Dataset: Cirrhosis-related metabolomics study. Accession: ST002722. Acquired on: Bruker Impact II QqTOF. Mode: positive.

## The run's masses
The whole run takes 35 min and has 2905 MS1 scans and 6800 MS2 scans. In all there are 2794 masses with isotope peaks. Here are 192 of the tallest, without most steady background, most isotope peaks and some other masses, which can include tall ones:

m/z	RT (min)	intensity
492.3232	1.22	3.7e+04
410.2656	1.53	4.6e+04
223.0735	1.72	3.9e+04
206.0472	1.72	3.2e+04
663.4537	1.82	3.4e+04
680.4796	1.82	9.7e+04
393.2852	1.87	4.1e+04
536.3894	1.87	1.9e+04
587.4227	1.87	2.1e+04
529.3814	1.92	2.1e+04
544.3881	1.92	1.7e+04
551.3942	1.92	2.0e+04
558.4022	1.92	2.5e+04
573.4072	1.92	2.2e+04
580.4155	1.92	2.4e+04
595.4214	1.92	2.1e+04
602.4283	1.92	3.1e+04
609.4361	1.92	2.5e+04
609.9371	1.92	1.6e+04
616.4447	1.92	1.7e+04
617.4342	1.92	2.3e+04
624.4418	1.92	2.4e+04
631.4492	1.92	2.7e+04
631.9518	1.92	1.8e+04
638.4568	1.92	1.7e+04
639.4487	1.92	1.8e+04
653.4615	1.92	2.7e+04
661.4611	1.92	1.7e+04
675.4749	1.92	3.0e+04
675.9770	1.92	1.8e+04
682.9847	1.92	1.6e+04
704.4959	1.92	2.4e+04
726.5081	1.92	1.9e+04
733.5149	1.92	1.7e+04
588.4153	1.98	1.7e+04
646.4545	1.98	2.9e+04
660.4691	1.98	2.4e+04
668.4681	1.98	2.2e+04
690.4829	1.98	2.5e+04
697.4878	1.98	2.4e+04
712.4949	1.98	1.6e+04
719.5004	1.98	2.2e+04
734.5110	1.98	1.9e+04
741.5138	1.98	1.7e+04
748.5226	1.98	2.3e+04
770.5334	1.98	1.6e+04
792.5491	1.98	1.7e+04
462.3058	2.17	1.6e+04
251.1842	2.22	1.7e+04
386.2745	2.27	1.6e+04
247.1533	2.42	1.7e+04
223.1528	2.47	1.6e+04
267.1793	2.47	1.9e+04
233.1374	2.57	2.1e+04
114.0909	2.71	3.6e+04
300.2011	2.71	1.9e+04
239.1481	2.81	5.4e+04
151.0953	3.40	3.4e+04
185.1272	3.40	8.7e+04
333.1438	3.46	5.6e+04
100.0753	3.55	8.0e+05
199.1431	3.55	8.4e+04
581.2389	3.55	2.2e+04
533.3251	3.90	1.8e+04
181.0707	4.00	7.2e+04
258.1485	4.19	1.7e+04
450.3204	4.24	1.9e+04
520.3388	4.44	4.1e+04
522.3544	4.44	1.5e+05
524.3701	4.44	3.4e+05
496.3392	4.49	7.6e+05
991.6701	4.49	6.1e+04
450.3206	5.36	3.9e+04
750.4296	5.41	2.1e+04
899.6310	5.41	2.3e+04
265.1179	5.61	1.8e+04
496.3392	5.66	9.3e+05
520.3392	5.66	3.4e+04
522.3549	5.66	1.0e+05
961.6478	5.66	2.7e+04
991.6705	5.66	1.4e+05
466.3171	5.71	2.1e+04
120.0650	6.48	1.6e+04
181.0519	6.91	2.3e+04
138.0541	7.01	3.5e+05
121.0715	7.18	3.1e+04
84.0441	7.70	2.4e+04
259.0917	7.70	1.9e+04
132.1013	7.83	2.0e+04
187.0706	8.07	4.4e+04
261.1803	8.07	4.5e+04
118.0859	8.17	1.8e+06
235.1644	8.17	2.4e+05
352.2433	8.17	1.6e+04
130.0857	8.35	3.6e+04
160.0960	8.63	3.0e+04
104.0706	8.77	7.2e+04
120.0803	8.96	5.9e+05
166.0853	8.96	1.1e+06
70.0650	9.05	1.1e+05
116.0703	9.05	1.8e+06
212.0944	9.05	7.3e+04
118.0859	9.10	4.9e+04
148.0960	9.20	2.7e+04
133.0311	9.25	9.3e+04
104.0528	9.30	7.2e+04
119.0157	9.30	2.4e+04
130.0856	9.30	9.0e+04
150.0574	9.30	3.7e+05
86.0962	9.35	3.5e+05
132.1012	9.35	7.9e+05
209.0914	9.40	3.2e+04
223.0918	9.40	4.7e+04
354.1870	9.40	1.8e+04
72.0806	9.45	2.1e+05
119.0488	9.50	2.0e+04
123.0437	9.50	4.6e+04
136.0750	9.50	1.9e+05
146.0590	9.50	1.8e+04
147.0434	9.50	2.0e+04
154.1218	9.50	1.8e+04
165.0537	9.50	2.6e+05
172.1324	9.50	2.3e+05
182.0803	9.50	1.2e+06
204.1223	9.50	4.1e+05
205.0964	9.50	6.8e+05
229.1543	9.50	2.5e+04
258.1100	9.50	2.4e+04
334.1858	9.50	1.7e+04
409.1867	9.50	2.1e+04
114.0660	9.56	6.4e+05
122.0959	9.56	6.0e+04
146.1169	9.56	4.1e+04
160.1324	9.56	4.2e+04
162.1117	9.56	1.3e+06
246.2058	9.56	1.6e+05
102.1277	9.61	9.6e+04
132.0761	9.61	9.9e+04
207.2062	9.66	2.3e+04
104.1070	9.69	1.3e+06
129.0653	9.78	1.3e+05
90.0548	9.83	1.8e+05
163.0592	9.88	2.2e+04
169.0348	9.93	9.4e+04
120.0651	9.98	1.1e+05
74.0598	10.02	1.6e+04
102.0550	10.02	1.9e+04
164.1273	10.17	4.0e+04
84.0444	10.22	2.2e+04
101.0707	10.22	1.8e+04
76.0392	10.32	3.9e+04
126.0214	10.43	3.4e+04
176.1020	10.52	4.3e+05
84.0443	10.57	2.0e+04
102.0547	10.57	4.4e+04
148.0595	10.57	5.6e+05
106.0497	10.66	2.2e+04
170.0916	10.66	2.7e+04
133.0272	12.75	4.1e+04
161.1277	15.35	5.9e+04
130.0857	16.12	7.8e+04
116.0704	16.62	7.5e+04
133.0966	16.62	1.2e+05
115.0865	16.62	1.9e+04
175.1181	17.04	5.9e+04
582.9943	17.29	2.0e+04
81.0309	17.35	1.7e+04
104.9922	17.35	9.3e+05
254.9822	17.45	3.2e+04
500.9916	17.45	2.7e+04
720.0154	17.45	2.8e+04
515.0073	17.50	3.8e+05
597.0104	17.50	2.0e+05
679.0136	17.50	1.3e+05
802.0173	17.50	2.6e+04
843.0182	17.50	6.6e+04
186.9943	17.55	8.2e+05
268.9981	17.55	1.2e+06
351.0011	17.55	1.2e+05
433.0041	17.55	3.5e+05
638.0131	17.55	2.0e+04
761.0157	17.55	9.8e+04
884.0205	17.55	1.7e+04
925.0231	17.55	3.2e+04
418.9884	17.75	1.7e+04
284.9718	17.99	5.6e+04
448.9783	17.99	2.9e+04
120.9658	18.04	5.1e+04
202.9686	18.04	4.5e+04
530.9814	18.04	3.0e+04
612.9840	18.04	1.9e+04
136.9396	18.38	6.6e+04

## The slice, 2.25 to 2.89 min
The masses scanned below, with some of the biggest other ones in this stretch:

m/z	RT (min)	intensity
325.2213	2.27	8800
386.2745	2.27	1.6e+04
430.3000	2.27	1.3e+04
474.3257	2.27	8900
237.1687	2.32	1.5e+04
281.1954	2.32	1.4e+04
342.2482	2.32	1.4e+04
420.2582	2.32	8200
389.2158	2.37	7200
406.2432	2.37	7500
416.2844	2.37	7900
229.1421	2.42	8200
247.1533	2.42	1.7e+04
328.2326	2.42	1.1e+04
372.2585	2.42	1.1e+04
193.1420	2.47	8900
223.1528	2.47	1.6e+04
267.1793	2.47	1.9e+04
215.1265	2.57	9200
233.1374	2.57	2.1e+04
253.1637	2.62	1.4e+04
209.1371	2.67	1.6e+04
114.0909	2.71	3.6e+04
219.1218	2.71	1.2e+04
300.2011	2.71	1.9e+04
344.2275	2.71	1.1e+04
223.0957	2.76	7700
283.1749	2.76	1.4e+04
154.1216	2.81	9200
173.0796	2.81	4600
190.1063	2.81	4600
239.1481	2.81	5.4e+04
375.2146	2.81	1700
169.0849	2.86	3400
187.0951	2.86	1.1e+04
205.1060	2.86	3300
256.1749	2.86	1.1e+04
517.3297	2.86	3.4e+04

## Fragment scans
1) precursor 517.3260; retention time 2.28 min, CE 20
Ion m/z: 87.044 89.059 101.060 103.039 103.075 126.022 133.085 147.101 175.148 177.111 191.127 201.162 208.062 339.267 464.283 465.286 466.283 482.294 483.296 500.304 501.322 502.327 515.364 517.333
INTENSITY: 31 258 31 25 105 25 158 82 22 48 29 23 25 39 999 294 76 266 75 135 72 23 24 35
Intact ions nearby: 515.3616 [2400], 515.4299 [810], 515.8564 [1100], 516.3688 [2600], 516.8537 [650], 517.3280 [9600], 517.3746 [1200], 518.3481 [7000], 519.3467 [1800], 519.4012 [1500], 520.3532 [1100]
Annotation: [M+NH4]+ of C26H45NO6S; a weak lead is Taurodeoxycholic acid, CC(CCC(=O)NCCS(=O)(=O)O)C1CCC2C3CCC4CC(O)CCC4(C)C3CC(O)C12C or something close to it. Estimated probability 0.58. Likely class: Steroids and steroid derivatives.
Assigned peaks:
- 103.075 C5H11O2+
- 147.101 C7H15O3+
- 464.283 C26H42NO4S+ loss of 2 H2O + NH3
- 482.294 C26H44NO5S+ loss of H2O + NH3
- 500.304 C26H46NO6S+ loss of NH3
- 517.333 C26H49N2O6S+ (precursor)
Possible structures for C26H45NO6S [M+NH4]+ (probability):
- Taurodeoxycholic acid, CC(CCC(=O)NCCS(=O)(=O)O)C1CCC2C3CCC4CC(O)CCC4(C)C3CC(O)C12C: 0.28
- CC(CCC(=O)NC(C)S(=O)(=O)O)C1CCC2C3C(O)CC4CC(O)CCC4(C)C3CCC12C: 0.15
- CC(CCC(=O)NCCS(=O)(=O)O)C1CCC2C1C(C)CC1C2C(O)CC2CC(O)CCC21C: 0.06
- none of these: 0.51

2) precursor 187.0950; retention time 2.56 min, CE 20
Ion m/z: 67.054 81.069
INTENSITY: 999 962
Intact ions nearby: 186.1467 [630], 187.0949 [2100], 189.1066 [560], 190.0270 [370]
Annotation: Composition C9H15O4+; not identified further. This scan alone may not settle the call. Estimated probability 0.91.
Assigned peaks:
- 67.054 C5H7+
- 81.069 C6H9+
Possible structures for C9H14O4 [M+H]+ (probability):
- Gabapentin Related Compound E, O=C(O)CC1(C(=O)O)CCCCC1: 0.05
- 1,1-Cyclopentanediacetic acid, O=C(O)CC1(CC(=O)O)CCCC1: 0.05
- none of these: 0.90

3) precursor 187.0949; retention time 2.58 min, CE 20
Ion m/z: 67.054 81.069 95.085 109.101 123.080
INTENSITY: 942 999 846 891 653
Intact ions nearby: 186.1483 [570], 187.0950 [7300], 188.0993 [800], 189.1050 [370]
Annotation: Likely formula C9H14O4 ([M+H]+, ion C9H15O4+). Estimated probability 0.97.
Assigned peaks:
- 67.054 C5H7+
- 81.069 C6H9+
- 95.085 C7H11+ loss of C2H4O4
- 109.101 C8H13+ loss of CH2O4
- 123.080 C8H11O+ loss of CH2O2 + H2O

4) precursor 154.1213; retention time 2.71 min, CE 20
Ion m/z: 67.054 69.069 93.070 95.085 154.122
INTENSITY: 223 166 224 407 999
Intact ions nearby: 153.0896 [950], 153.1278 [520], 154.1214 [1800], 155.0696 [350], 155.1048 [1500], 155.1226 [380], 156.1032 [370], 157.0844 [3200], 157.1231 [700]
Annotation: Composition C9H16NO+; not identified further. Estimated probability 0.99.
Assigned peaks:
- 67.054 C5H7+ loss of C4H9NO
- 69.069 C5H9+ loss of C4H7NO
- 93.070 C7H9+ loss of C2H7NO
- 95.085 C7H11+ loss of C2H5NO
- 154.122 C9H16NO+ (precursor)

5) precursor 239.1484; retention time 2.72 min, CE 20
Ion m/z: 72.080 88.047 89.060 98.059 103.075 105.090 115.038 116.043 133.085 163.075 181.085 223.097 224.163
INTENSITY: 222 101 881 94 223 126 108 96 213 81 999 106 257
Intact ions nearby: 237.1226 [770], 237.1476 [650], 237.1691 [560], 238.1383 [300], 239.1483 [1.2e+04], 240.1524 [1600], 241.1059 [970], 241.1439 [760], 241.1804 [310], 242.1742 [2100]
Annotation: Best ion formula, uncertain: C10H23O6+. This scan alone may not settle the call. Some main peaks are unassigned, so the spectrum may be mixed.

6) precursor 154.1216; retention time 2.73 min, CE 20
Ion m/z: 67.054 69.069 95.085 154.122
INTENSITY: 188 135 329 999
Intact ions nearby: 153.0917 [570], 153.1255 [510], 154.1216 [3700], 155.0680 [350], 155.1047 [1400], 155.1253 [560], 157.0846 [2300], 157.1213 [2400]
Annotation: Composition C9H16NO+; not identified further. Estimated probability 0.99.
Assigned peaks:
- 67.054 C5H7+ loss of C4H9NO
- 69.069 C5H9+ loss of C4H7NO
- 95.085 C7H11+ loss of C2H5NO
- 154.122 C9H16NO+ (precursor)

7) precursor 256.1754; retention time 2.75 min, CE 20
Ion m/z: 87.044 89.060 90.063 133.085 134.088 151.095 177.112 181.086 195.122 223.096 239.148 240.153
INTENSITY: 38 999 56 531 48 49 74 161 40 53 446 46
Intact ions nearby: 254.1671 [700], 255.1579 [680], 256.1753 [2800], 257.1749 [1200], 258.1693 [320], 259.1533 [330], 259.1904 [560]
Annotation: [M+NH4]+ of C10H22O6: pentaethylene glycol, OCCOCCOCCOCCOCCO. Estimated probability 0.90. Likely class: Organooxygen compounds.
Assigned peaks:
- 89.060 C4H9O2+ from *CCOCCO
- 133.085 C6H13O3+ from *CCOCCOCCO
- 151.095 C6H15O4+ from *OCCOCCOCCO
- 177.112 C8H17O4+ from *CCOCCOCCOCCO
- 239.148 C10H23O6+ loss of NH3
Possible structures for C10H22O6 [M+NH4]+ (probability):
- pentaethylene glycol, OCCOCCOCCOCCOCCO: 0.90
- none of these: 0.10

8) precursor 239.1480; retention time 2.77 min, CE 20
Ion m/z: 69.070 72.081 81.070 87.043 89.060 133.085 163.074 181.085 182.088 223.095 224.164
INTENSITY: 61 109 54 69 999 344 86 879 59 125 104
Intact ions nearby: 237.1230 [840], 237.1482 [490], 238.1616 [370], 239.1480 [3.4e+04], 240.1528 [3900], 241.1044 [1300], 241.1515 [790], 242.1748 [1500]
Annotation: Comes out with scan 7, and the two masses fit one molecule, C10H22O6, as [M+NH4]+ there and [M+H]+ here. That would make the ion C10H23O6+.
Assigned peaks:
- 69.070 C5H9+
- 81.070 C6H9+
- 87.043 C4H7O2+
- 89.060 C4H9O2+
- 133.085 C6H13O3+
Possible structures for C10H22O6 [M+H]+ (probability):
- pentaethylene glycol, OCCOCCOCCOCCOCCO: 0.50
- none of these: 0.50

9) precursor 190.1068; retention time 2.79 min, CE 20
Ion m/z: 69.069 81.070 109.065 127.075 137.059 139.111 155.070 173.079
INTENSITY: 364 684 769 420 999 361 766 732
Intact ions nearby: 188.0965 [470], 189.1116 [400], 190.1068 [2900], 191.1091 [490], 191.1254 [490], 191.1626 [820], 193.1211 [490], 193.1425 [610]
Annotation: Likely formula C8H12O4 ([M+NH4]+, ion C8H16NO4+). Estimated probability 0.97.
Assigned peaks:
- 69.069 C5H9+
- 81.070 C6H9+
- 109.065 C7H9O+
- 127.075 C7H11O2+ loss of CH5NO2
- 137.059 C8H9O2+ loss of 2 H2O + NH3
- 155.070 C8H11O3+ loss of H2O + NH3
- 173.079 C8H13O4+ loss of NH3

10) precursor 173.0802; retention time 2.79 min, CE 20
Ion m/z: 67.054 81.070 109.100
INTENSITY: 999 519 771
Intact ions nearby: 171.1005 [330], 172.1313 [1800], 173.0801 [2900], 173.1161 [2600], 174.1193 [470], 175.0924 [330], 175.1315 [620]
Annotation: Elutes with scan 9, and together they fit one molecule, C8H12O4, as [M+NH4]+ there and [M+H]+ here. The ion is then C8H13O4+.
Assigned peaks:
- 67.054 C5H7+
- 81.070 C6H9+ loss of C2H4O4

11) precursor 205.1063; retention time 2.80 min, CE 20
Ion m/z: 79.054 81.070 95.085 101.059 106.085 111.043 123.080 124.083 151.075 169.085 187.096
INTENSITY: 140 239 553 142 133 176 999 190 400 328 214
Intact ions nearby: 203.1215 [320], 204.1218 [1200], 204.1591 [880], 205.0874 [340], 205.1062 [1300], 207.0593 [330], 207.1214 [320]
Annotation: Likely formula C9H16O5 ([M+H]+, ion C9H17O5+). Estimated probability 0.97.
Assigned peaks:
- 79.054 C6H7+
- 81.070 C6H9+
- 95.085 C7H11+
- 101.059 C5H9O2+
- 111.043 C6H7O2+
- 123.080 C8H11O+
- 151.075 C9H11O2+ loss of 3 H2O
- 169.085 C9H13O3+ loss of 2 H2O
- 187.096 C9H15O4+ loss of H2O

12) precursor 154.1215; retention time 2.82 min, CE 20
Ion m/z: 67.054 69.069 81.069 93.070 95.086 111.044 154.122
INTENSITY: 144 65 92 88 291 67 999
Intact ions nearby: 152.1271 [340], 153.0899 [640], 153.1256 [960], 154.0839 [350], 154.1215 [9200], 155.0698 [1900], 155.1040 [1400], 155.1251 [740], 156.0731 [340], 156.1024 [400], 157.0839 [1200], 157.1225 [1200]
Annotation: Composition C9H16NO+; not identified further. This scan alone may not settle the call. Estimated probability 0.97.
Assigned peaks:
- 67.054 C5H7+ loss of C4H9NO
- 69.069 C5H9+ loss of C4H7NO
- 81.069 C6H9+ loss of C3H7NO
- 93.070 C7H9+ loss of C2H7NO
- 95.086 C7H11+ loss of C2H5NO
- 154.122 C9H16NO+ (precursor)

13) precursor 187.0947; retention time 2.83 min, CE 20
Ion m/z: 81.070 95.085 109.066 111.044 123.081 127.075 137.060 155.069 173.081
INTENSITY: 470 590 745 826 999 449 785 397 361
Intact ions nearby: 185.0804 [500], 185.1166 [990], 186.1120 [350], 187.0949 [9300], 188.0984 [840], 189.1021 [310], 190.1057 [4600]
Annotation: Comes out with scan 11, and together they fit one molecule, C9H16O5, as [M+H]+ there and [M+H-H2O]+ here. So this ion is probably C9H15O4+.
Assigned peaks:
- 81.070 C6H9+
- 95.085 C7H11+ loss of C2H4O4
- 109.066 C7H9O+ loss of C2H6O3
- 111.044 C6H7O2+ loss of C3H8O2
- 123.081 C8H11O+ loss of CH2O2 + H2O
- 127.075 C7H11O2+ loss of C2H4O2
- 137.060 C8H9O2+
- 155.069 C8H11O3+ loss of CH4O
- 173.081 C8H13O4+ loss of CH2

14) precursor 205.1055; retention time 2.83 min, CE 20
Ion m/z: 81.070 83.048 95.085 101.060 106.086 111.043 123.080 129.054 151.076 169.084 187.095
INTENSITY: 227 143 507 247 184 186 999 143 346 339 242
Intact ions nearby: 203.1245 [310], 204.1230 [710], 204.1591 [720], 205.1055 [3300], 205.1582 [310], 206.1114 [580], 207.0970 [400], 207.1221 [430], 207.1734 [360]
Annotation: Likely formula C9H16O5 ([M+H]+, ion C9H17O5+). Estimated probability 0.97.
Assigned peaks:
- 81.070 C6H9+
- 83.048 C5H7O+
- 95.085 C7H11+
- 101.060 C5H9O2+
- 111.043 C6H7O2+
- 123.080 C8H11O+
- 129.054 C6H9O3+ loss of C3H8O2
- 151.076 C9H11O2+ loss of 3 H2O
- 169.084 C9H13O3+ loss of 2 H2O
- 187.095 C9H15O4+ loss of H2O

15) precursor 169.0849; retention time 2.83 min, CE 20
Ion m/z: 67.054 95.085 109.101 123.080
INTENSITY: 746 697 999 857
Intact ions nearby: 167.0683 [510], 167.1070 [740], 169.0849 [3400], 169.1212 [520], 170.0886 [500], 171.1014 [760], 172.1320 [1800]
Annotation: This mass peaks at the same time as that of scan 3, and together they fit one molecule, C9H14O4, as [M+H]+ there and [M+H-H2O]+ here. The ion is then C9H13O3+.
Assigned peaks:
- 67.054 C5H7+
- 95.085 C7H11+ loss of C2H2O3
- 123.080 C8H11O+ loss of CH2O2

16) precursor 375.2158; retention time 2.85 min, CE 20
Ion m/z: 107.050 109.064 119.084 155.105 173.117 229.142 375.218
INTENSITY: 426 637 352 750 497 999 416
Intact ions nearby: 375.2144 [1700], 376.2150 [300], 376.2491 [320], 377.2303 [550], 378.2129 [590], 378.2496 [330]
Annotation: Best ion formula, uncertain: C20H32NaO5+. This ion alone may not settle the call. Estimated probability 0.60.
Assigned peaks:
- 107.050 C7H7O+
- 109.064 C7H9O+
- 173.117 C9H17O3+

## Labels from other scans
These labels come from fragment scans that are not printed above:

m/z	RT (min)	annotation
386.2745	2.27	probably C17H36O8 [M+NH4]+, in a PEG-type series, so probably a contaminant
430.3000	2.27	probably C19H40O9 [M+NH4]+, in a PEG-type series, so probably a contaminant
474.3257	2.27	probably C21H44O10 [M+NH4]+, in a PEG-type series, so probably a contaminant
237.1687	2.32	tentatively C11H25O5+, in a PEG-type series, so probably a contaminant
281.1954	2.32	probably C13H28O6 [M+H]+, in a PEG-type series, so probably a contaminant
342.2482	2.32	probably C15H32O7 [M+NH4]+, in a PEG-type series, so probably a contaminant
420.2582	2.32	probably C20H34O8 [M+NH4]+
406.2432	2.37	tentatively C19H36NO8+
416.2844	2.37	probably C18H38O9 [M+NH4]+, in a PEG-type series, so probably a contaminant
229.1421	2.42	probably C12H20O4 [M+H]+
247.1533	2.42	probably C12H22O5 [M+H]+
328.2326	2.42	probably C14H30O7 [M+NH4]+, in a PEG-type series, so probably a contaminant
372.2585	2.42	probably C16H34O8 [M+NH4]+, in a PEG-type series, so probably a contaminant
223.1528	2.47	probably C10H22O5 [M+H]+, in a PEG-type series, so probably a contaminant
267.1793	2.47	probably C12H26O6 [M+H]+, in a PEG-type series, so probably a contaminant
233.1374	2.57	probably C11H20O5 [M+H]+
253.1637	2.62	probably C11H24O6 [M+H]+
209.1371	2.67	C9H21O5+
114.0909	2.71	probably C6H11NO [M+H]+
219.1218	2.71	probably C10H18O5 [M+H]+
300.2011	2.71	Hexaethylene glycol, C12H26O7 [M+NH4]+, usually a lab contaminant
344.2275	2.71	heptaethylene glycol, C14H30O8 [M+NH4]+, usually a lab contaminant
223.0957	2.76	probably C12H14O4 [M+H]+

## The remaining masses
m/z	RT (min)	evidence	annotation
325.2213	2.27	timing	probably [M+H]+ of the molecule that gives 342.2482 (C15H32O7), in a PEG-type series, so probably a contaminant
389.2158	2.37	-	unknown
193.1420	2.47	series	probably a PEG-type polymer or detergent, one of a series 44.026 Da apart in neutral mass
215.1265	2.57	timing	probably [M+H-H2O]+ of the molecule that gives 233.1374 (C11H20O5)
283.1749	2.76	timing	probably [M+H]+ of the molecule that gives 300.2011 (Hexaethylene glycol), usually a lab contaminant
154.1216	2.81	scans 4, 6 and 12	C9H16NO+
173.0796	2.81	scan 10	probably C8H12O4 [M+H]+
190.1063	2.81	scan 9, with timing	probably [M+NH4]+ of the molecule that gives 173.0796 (C8H12O4)
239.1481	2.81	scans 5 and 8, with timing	probably [M+H]+ of the molecule that gives 256.1749 (pentaethylene glycol), usually a lab contaminant
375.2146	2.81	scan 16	tentatively C20H32NaO5+
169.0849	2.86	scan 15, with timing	probably [M+H-2H2O]+ of the molecule that gives 205.1060 (C9H16O5)
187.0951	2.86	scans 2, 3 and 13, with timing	probably [M+H-H2O]+ of the molecule that gives 205.1060 (C9H16O5)
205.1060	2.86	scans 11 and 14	probably C9H16O5 [M+H]+
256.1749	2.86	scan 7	pentaethylene glycol, C10H22O6 [M+NH4]+, usually a lab contaminant
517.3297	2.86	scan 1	tentatively Taurodeoxycholic acid or an isomer, C26H45NO6S [M+NH4]+

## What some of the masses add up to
- At 2.32 min, 2 masses probably come from one molecule, C15H32O7, in a PEG-type series, so probably a contaminant: 342.2482 [M+NH4]+ and 325.2213 [M+H]+.
- At 2.57 min, 2 masses probably come from one molecule, C11H20O5: 233.1374 [M+H]+ and 215.1265 [M+H-H2O]+.
- At 2.71 min, 2 masses probably come from one molecule, Hexaethylene glycol (C12H26O7), usually a lab contaminant: 300.2011 [M+NH4]+ and 283.1749 [M+H]+.
- At 2.81 min, 2 masses probably come from one molecule, C8H12O4: 173.0796 [M+H]+ and 190.1063 [M+NH4]+.
- At 2.86 min, 2 masses probably come from one molecule, pentaethylene glycol (C10H22O6), usually a lab contaminant: 256.1749 [M+NH4]+ and 239.1481 [M+H]+.
- At 2.86 min, 3 masses probably come from one molecule, C9H16O5: 205.1060 [M+H]+, 187.0951 [M+H-H2O]+ and 169.0849 [M+H-2H2O]+.